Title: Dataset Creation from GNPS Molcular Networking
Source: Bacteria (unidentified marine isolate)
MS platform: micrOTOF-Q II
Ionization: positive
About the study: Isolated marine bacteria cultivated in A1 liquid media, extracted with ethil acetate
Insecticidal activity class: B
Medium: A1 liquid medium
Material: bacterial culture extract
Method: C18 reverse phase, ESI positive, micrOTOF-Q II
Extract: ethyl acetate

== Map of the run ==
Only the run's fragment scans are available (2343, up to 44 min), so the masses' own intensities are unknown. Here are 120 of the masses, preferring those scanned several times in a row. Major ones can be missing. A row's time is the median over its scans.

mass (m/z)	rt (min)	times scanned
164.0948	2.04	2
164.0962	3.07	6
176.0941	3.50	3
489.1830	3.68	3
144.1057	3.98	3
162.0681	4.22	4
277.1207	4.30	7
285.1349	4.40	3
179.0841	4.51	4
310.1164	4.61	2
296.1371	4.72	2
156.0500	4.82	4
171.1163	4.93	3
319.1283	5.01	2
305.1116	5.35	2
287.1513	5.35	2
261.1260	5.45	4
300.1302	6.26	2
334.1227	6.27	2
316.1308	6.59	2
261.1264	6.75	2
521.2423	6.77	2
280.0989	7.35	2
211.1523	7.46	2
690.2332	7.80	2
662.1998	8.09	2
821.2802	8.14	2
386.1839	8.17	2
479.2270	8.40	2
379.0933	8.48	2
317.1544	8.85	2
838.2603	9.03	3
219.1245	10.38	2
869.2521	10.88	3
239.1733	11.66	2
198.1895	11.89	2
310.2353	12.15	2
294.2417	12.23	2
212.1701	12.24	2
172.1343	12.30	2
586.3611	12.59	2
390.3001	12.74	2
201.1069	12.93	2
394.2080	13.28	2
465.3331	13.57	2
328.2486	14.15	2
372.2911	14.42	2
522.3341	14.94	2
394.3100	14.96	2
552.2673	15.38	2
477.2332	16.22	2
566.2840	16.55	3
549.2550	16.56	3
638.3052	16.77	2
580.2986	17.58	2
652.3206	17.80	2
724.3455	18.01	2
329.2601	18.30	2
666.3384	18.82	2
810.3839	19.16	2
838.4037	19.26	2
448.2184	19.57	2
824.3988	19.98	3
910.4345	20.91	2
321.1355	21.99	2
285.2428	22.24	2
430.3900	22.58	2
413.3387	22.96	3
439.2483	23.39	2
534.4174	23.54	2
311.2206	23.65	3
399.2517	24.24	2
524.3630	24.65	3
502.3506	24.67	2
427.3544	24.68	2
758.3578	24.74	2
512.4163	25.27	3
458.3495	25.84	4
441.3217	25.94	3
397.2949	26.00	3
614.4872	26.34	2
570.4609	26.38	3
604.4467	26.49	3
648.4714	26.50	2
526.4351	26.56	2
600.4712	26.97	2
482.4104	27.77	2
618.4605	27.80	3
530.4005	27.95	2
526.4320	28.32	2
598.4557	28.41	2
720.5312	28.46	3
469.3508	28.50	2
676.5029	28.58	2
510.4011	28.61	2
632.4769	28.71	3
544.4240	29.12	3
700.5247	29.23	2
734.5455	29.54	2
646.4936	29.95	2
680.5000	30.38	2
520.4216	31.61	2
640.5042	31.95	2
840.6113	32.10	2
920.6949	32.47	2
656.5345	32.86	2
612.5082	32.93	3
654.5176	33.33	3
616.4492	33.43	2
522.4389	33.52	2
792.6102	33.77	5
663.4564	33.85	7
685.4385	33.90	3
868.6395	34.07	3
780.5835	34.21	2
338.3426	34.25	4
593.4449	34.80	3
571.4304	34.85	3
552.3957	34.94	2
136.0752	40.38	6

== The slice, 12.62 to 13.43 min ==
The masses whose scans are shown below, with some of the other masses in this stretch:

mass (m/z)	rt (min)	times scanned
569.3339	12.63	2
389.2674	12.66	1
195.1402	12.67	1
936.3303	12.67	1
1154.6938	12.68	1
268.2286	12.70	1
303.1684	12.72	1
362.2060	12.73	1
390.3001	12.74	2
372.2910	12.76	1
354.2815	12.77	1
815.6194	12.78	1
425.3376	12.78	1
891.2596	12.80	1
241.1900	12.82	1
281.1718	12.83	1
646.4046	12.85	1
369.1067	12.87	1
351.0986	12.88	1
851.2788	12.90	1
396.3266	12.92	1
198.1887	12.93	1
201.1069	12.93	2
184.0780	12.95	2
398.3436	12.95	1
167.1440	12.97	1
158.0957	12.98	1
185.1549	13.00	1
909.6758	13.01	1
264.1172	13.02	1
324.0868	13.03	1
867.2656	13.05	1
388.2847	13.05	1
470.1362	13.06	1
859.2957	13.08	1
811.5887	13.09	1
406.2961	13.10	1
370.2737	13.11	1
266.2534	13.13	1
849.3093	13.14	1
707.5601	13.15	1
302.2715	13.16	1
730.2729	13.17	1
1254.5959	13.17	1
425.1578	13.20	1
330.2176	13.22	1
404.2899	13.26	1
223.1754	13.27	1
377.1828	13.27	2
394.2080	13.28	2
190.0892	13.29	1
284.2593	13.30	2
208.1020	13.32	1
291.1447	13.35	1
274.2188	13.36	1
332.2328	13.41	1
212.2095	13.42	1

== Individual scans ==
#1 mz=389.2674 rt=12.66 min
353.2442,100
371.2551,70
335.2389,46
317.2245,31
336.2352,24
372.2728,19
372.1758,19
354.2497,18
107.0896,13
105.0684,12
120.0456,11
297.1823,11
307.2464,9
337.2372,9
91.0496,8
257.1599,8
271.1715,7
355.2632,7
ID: Ion C24H37O4+, likely [M+H]+ of C24H36O4; structure open.
Peaks:
  m/z 371.2551 C24H35O3+ loss of H2O
  m/z 353.2442 C24H33O2+ loss of 2 H2O
  m/z 335.2389 C24H31O+ loss of 3 H2O
  m/z 317.2245 C24H29+
  m/z 105.0684 C8H9+
Possible structures (probability):
  3,12-Diketocholanic acid, CC(CCC(=O)O)C1CCC2C3CCC4CC(=O)CCC4(C)C3CC(=O)C12C as [M+H]+: 10%
  3alpha-Hydroxy-15-oxo-5beta-chol-8-en-24-oic Acid, CC(CCC(=O)O)C1CC(=O)C2C3=C(CCC21C)C1(C)CCC(O)CC1CC3 as [M+H]+: 8%
  3beta-Hydroxy-11-oxo-5beta-chol-8-en-24-oic Acid, CC(CCC(=O)O)C1CCC2C3=C(C(=O)CC21C)C1(C)CCC(O)CC1CC3 as [M+H]+: 7%
  7-Ketodeoxycholic acid, CC(CCC(=O)O)C1CCC2C3C(=O)CC4CC(O)CCC4(C)C3CC(O)C12C as [M+H-H2O]+: 6%
  7alpha-hydroxy-3-oxochol-4-en-24-oate, CC(CCC(=O)O)C1CCC2C3C(O)CC4=CC(=O)CCC4(C)C3CCC12C as [M+H]+: 4%
  something else: 65%

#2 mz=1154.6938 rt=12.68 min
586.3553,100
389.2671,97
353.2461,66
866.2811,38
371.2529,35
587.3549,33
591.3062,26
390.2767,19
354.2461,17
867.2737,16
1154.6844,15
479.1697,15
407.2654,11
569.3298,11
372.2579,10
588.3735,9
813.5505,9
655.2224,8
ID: Ion C60H100NO20+, likely [2M+NH4]+ of C30H48O10; structure open. Class: Steroids and steroid derivatives. This ion alone may not settle the call.
Peaks:
  m/z 1154.6844 C60H100NO20+ precursor
  m/z 655.2224 C30H39O16+
  m/z 390.2767 C27H36NO+
  m/z 389.2671 C24H37O4+
  m/z 371.2529 C24H35O3+
  m/z 354.2461 C16H36NO7+
  m/z 353.2461 C24H33O2+

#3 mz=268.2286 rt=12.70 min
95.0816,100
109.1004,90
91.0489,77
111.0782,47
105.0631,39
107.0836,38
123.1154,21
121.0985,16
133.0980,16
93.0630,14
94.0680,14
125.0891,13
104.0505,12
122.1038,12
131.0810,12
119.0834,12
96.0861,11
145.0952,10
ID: Best ion formula, uncertain: C16H30NO2+. Much of the strong signal is not assigned to this ion.

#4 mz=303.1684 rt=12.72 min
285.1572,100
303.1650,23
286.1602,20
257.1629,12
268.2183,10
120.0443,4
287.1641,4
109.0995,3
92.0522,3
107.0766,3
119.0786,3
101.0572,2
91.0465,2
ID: Mass differences fit H2O to 285.1572, CH2O2 to 257.1629.

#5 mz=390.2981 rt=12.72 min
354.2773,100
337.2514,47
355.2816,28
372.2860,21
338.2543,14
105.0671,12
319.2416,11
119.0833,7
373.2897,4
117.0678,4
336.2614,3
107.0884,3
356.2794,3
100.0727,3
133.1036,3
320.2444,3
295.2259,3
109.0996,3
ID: Ion formula C24H40NO3+; adduct and structure open. Class: Steroids and steroid derivatives.
Peaks:
  m/z 372.2860 C24H38NO2+ loss of H2O
  m/z 354.2773 C24H36NO+ loss of 2 H2O
  m/z 337.2514 C24H33O+ loss of 2 H2O + NH3
  m/z 319.2416 C24H31+
  m/z 119.0833 C9H11+
Possible structures (probability):
  CC(CCC(N)=O)C1CCC2C3C(O)CC4CC(O)CCC4(C)C3CC(O)C12C as [M+H-H2O]+: 23%
  CC(CCC(N)=O)C1CCC2C3C(=O)CC4CC(O)CCC4(C)C3CCC12C as [M+H]+: 13%
  CC(CCC(N)=O)C1CCC2C3C=CC4CC(O)CCC4(C)C3CC(O)C12C as [M+H]+ (in silico): 4%
  something else: 60%

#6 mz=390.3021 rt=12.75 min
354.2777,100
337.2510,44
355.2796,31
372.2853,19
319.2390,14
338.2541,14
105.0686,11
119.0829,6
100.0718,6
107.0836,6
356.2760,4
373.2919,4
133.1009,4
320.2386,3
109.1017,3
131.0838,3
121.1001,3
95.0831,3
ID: Ion formula C24H40NO3+; adduct and structure open. Class: Steroids and steroid derivatives.
Peaks:
  m/z 372.2853 C24H38NO2+ loss of H2O
  m/z 354.2777 C24H36NO+ loss of 2 H2O
  m/z 337.2510 C24H33O+ loss of 2 H2O + NH3
  m/z 319.2390 C24H31+
  m/z 107.0836 C8H11+
  m/z 105.0686 C8H9+
Possible structures (probability):
  CC(CCC(N)=O)C1CCC2C3C(O)CC4CC(O)CCC4(C)C3CC(O)C12C as [M+H-H2O]+: 23%
  CC(CCC(N)=O)C1CCC2C3C(=O)CC4CC(O)CCC4(C)C3CCC12C as [M+H]+: 13%
  CC(CCC(N)=O)C1CCC2C3C=CC4CC(O)CCC4(C)C3CC(O)C12C as [M+H]+ (in silico): 4%
  something else: 60%

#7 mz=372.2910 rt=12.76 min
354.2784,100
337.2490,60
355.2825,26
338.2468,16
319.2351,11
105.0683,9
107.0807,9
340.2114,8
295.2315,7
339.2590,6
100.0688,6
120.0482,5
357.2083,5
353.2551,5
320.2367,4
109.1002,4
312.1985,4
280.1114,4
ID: Ion formula C24H38NO2+; adduct and structure open.
Peaks:
  m/z 354.2784 C24H36NO+ loss of H2O
  m/z 338.2468 C23H32NO+
  m/z 337.2490 C24H33O+ loss of H2O + NH3
  m/z 109.1002 C8H13+
  m/z 105.0683 C8H9+
Possible structures (probability):
  CC(CCC(N)=O)C1CCC2C3C(O)CC4CC(O)CCC4(C)C3CC(O)C12C as [M+H-2H2O]+: 12%
  CC(CCC(N)=O)C1CCC2=C3CCC4CC(O)CCC4(C)C3CC(O)C21C as [M+H-H2O]+: 12%
  CC(CCC(N)=O)C1CCC2C3C(=O)CC4CC(O)CCC4(C)C3CCC12C as [M+H-H2O]+: 7%
  something else: 69%

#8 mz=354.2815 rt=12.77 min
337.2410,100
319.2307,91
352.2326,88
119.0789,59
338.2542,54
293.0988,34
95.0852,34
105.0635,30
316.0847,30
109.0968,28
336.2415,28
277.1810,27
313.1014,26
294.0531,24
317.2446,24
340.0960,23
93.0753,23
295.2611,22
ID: Best ion formula, uncertain: C24H36NO+. This ion alone may not settle the call. Much of the strong signal is not assigned to this ion.

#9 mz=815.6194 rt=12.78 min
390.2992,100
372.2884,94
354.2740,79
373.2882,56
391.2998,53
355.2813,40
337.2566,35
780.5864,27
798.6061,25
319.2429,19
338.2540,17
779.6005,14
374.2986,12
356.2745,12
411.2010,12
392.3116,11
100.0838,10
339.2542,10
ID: Best ion formula, uncertain: C48H83N2O8+. This ion alone may not settle the call.
Peaks:
  m/z 392.3116 C24H42NO3+
  m/z 390.2992 C24H40NO3+
  m/z 373.2882 C28H37+
  m/z 372.2884 C24H38NO2+
  m/z 356.2745 C20H38NO4+
  m/z 355.2813 C21H39O4+
  m/z 338.2540 C16H36NO6+
  m/z 337.2566 C17H37O6+

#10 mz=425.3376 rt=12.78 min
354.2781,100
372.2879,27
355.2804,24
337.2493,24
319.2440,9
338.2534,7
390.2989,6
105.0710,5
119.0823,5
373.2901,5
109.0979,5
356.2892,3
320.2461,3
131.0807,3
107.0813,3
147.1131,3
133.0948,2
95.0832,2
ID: Tentatively CC(CCC(N)=O)C1CCC2C3C(O)CC4CC(O)CCC4(C)C3CC(O)C12C (C24H41NO4, [M+NH4]+). Class: Steroids and steroid derivatives.
Peaks:
  m/z 390.2989 C24H40NO3+ loss of H2O + NH3
  m/z 372.2879 C24H38NO2+ loss of 2 H2O + NH3
  m/z 354.2781 C24H36NO+
  m/z 337.2493 C19H33N2O3+ loss of C5H12O
  m/z 119.0823 C4H11N2O2+
  m/z 105.0710 C8H9+
Possible structures for C24H41NO4 [M+NH4]+ (probability):
  CC(CCC(N)=O)C1CCC2C3C(O)CC4CC(O)CCC4(C)C3CC(O)C12C: 63%
  something else: 37%

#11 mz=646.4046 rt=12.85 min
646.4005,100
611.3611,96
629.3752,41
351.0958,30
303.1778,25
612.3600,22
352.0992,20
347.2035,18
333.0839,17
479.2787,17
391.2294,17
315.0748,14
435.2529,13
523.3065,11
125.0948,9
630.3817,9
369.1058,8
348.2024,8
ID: Mass differences fit NH3 to 629.3752, H2O + NH3 to 611.3611.

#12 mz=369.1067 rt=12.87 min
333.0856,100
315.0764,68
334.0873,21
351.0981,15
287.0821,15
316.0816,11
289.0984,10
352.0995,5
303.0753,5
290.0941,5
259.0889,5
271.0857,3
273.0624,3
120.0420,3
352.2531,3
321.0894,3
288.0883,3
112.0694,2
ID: Ion C19H17N2O6+, likely [M+H]+ of C19H16N2O6; structure open.
Peaks:
  m/z 351.0981 C19H15N2O5+ loss of H2O
  m/z 333.0856 C19H13N2O4+ loss of 2 H2O
  m/z 315.0764 C19H11N2O3+ loss of 3 H2O
  m/z 303.0753 C18H11N2O3+
  m/z 289.0984 C18H13N2O2+ loss of CH4O4
  m/z 287.0821 C18H11N2O2+

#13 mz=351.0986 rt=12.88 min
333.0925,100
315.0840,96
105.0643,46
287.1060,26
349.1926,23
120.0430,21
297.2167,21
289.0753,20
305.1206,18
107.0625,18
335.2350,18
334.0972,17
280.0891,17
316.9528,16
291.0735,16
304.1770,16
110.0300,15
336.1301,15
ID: Ion formula C19H15N2O5+; adduct and structure open. This ion alone may not settle the call.

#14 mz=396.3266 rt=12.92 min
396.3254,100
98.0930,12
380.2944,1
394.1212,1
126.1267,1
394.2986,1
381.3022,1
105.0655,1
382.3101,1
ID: Ion C27H42NO+, likely [M+H]+ of C27H41NO; structure open.

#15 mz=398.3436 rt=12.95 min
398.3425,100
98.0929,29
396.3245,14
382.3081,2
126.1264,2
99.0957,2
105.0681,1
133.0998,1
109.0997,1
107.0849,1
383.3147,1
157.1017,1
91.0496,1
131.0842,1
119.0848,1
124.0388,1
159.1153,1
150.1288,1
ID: Ion formula C27H44NO+; adduct and structure open.

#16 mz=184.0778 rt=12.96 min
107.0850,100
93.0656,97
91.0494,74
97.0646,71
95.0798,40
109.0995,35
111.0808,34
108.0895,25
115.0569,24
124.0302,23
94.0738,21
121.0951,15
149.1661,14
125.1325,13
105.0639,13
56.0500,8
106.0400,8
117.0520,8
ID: Small ions: 121.0951 C4H13N2O2+, 105.0639 C3H9N2O2+, 56.0500 C3H6N+.

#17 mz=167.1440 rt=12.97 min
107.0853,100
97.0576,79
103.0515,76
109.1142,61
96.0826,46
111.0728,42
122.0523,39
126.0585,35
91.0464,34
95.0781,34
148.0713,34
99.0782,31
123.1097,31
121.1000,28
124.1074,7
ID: Best ion formula, uncertain: C11H19O+. This ion alone may not settle the call. Much of the strong signal is not assigned to this ion.

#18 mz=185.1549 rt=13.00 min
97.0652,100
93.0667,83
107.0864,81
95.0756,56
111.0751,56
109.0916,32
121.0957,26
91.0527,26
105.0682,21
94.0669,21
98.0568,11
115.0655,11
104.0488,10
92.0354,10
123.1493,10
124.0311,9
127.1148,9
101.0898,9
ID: Ion C11H21O2+, likely [M+H]+ of C11H20O2; structure open. Much of the strong signal is not assigned to this ion.

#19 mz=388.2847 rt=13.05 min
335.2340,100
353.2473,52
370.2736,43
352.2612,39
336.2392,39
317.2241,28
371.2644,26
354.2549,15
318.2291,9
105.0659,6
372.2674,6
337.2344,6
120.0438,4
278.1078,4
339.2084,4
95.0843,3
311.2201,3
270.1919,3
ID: Ion formula C24H38NO3+; adduct and structure open. Class: Steroids and steroid derivatives.
Peaks:
  m/z 370.2736 C24H36NO2+ loss of H2O
  m/z 353.2473 C24H33O2+ loss of H2O + NH3
  m/z 352.2612 C24H34NO+ loss of 2 H2O
  m/z 335.2340 C24H31O+ loss of 2 H2O + NH3
  m/z 317.2241 C24H29+
  m/z 120.0438 C7H6NO+

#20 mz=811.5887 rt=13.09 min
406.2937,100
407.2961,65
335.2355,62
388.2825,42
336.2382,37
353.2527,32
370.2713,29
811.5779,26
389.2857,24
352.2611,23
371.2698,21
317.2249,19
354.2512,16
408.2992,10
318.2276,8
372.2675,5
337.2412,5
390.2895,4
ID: Best ion formula, uncertain: C48H79N2O8+.
Peaks:
  m/z 811.5779 C48H79N2O8+ precursor
  m/z 406.2937 C24H40NO4+
  m/z 388.2825 C24H38NO3+
  m/z 372.2675 C27H34N+
  m/z 370.2713 C24H36NO2+
  m/z 353.2527 C17H37O7+
  m/z 352.2611 C24H34NO+
  m/z 336.2382 C16H34NO6+
  m/z 335.2355 C24H31O+
  m/z 317.2249 C24H29+
Possible structures for C24H39NO4 [2M+H]+ (probability):
  CC(CCC(N)=O)C1CCC2C3C(=O)CC4CC(O)CCC4(C)C3CC(O)C12C (in silico): 15%
  something else: 85%

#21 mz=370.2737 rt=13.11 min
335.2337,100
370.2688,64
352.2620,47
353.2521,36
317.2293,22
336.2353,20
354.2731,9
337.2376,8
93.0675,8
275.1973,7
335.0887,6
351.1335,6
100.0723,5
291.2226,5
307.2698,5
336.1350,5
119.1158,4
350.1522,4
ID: Best ion formula, uncertain: C24H36NO2+.
Peaks:
  m/z 370.2688 C24H36NO2+ precursor
  m/z 352.2620 C24H34NO+ loss of H2O
  m/z 335.2337 C24H31O+ loss of H2O + NH3
  m/z 275.1973 C18H27O2+ loss of C6H9N

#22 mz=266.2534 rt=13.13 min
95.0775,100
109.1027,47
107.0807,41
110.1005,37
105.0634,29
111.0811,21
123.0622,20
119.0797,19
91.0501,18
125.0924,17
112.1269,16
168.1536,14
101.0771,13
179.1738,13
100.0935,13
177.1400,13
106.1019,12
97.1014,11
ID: No confident match or formula.

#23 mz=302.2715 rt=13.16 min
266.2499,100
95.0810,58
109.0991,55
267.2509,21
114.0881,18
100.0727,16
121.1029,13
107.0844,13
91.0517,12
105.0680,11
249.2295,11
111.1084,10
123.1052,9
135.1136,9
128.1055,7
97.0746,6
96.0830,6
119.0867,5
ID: Best ion formula, uncertain: C17H36NO3+.

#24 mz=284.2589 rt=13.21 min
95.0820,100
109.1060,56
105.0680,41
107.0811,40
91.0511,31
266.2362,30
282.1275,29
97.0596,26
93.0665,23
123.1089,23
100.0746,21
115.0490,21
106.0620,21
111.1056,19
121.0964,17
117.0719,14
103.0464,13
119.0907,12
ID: Best ion formula, uncertain: C17H34NO2+. Much of the strong signal is not assigned to this ion.

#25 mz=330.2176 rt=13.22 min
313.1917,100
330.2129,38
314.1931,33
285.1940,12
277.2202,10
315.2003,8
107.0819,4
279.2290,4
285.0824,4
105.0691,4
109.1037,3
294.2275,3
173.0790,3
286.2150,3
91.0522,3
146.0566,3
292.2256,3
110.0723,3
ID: Best ion formula, uncertain: C19H28N3O2+.
Peaks:
  m/z 330.2129 C19H28N3O2+ precursor
  m/z 313.1917 C19H25N2O2+ loss of NH3
  m/z 285.1940 C18H25N2O+ loss of CH3NO
  m/z 107.0819 C3H11N2O2+

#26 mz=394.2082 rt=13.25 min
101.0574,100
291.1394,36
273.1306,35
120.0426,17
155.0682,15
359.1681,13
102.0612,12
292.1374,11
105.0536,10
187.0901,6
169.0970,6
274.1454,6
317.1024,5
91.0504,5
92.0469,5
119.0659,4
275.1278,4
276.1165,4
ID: Mass differences fit H2O + NH3 to 359.1681. Small ions: 105.0536 C4H9O3+.

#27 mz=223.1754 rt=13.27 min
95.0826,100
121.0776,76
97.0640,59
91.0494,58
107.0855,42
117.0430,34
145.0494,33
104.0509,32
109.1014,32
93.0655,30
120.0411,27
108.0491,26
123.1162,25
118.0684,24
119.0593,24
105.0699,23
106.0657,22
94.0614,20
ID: Unknown.

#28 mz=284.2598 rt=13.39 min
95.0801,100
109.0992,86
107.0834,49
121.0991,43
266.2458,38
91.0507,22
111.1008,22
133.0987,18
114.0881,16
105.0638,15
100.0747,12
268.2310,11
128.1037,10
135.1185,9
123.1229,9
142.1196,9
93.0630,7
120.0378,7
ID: Best ion formula, uncertain: C17H34NO2+.
Peaks:
  m/z 266.2458 C17H32NO+ loss of H2O
  m/z 133.0987 C10H13+
  m/z 121.0991 C9H13+
  m/z 109.0992 C8H13+ loss of C9H21NO2
  m/z 107.0834 C8H11+
  m/z 100.0747 C5H10NO+ loss of C12H24O

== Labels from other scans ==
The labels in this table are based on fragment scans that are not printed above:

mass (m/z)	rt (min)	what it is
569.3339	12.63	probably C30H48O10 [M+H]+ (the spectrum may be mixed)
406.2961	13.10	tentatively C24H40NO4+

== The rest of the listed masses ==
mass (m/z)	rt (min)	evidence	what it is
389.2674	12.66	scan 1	probably C24H36O4 [M+H]+
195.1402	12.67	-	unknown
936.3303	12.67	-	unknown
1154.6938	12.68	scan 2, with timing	probably [2M+NH4]+ of the molecule that gives 569.3339 (C30H48O10)
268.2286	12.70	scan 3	tentatively C16H30NO2+ (the spectrum may be mixed)
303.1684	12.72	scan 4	unknown
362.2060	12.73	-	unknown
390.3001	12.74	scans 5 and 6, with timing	probably [M+H-H2O]+ of the molecule that gives 425.3376 (C24H41NO4)
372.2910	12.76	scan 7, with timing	probably [M+H-2H2O]+ of the molecule that gives 425.3376 (C24H41NO4)
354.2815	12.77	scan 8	tentatively C24H36NO+ (the spectrum may be mixed)
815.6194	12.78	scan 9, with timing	probably [2M+H]+ of the molecule that gives 425.3376 (C24H41NO4)
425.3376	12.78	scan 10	tentatively CC(CCC(N)=O)C1CCC2C3C(O)CC4CC(O)CCC4(C)C3CC(O)C12C, C24H41NO4 [M+NH4]+
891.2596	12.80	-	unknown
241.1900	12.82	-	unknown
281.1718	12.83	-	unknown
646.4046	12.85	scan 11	unknown
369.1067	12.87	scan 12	probably C19H16N2O6 [M+H]+
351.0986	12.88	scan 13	probably C19H15N2O5+
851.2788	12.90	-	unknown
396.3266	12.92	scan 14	probably C27H41NO [M+H]+
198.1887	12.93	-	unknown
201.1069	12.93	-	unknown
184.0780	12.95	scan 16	unknown
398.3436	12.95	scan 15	probably C27H44NO+
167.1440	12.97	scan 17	tentatively C11H19O+ (the spectrum may be mixed)
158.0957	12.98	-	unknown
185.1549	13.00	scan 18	probably C11H20O2 [M+H]+ (the spectrum may be mixed)
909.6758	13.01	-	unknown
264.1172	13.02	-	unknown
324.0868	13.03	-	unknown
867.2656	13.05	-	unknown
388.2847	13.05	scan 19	C24H38NO3+
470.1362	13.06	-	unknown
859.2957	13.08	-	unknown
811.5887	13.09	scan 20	tentatively C48H79N2O8+
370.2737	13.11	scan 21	tentatively C24H36NO2+
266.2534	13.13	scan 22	unknown
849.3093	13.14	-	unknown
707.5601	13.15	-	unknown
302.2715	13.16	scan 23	tentatively C17H36NO3+
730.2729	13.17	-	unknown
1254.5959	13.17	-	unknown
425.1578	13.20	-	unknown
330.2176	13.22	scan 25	tentatively C19H28N3O2+
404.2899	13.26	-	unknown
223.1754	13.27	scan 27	unknown
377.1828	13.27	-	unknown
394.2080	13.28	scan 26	unknown
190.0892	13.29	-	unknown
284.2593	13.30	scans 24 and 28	tentatively C17H34NO2+ (the spectrum may be mixed)
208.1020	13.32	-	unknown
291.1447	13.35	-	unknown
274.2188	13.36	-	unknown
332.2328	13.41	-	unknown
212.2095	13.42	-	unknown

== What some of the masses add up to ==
- At 12.63 min, 2 masses probably come from one molecule, C30H48O10: 569.3339 [M+H]+ and 1154.6938 [2M+NH4]+.
- At 12.78 min, 4 masses probably come from one molecule, tentatively CC(CCC(N)=O)C1CCC2C3C(O)CC4CC(O)CCC4(C)C3CC(O)C12C (C24H41NO4): 425.3376 [M+NH4]+, 390.3001 [M+H-H2O]+, 372.2910 [M+H-2H2O]+ and 815.6194 [2M+H]+.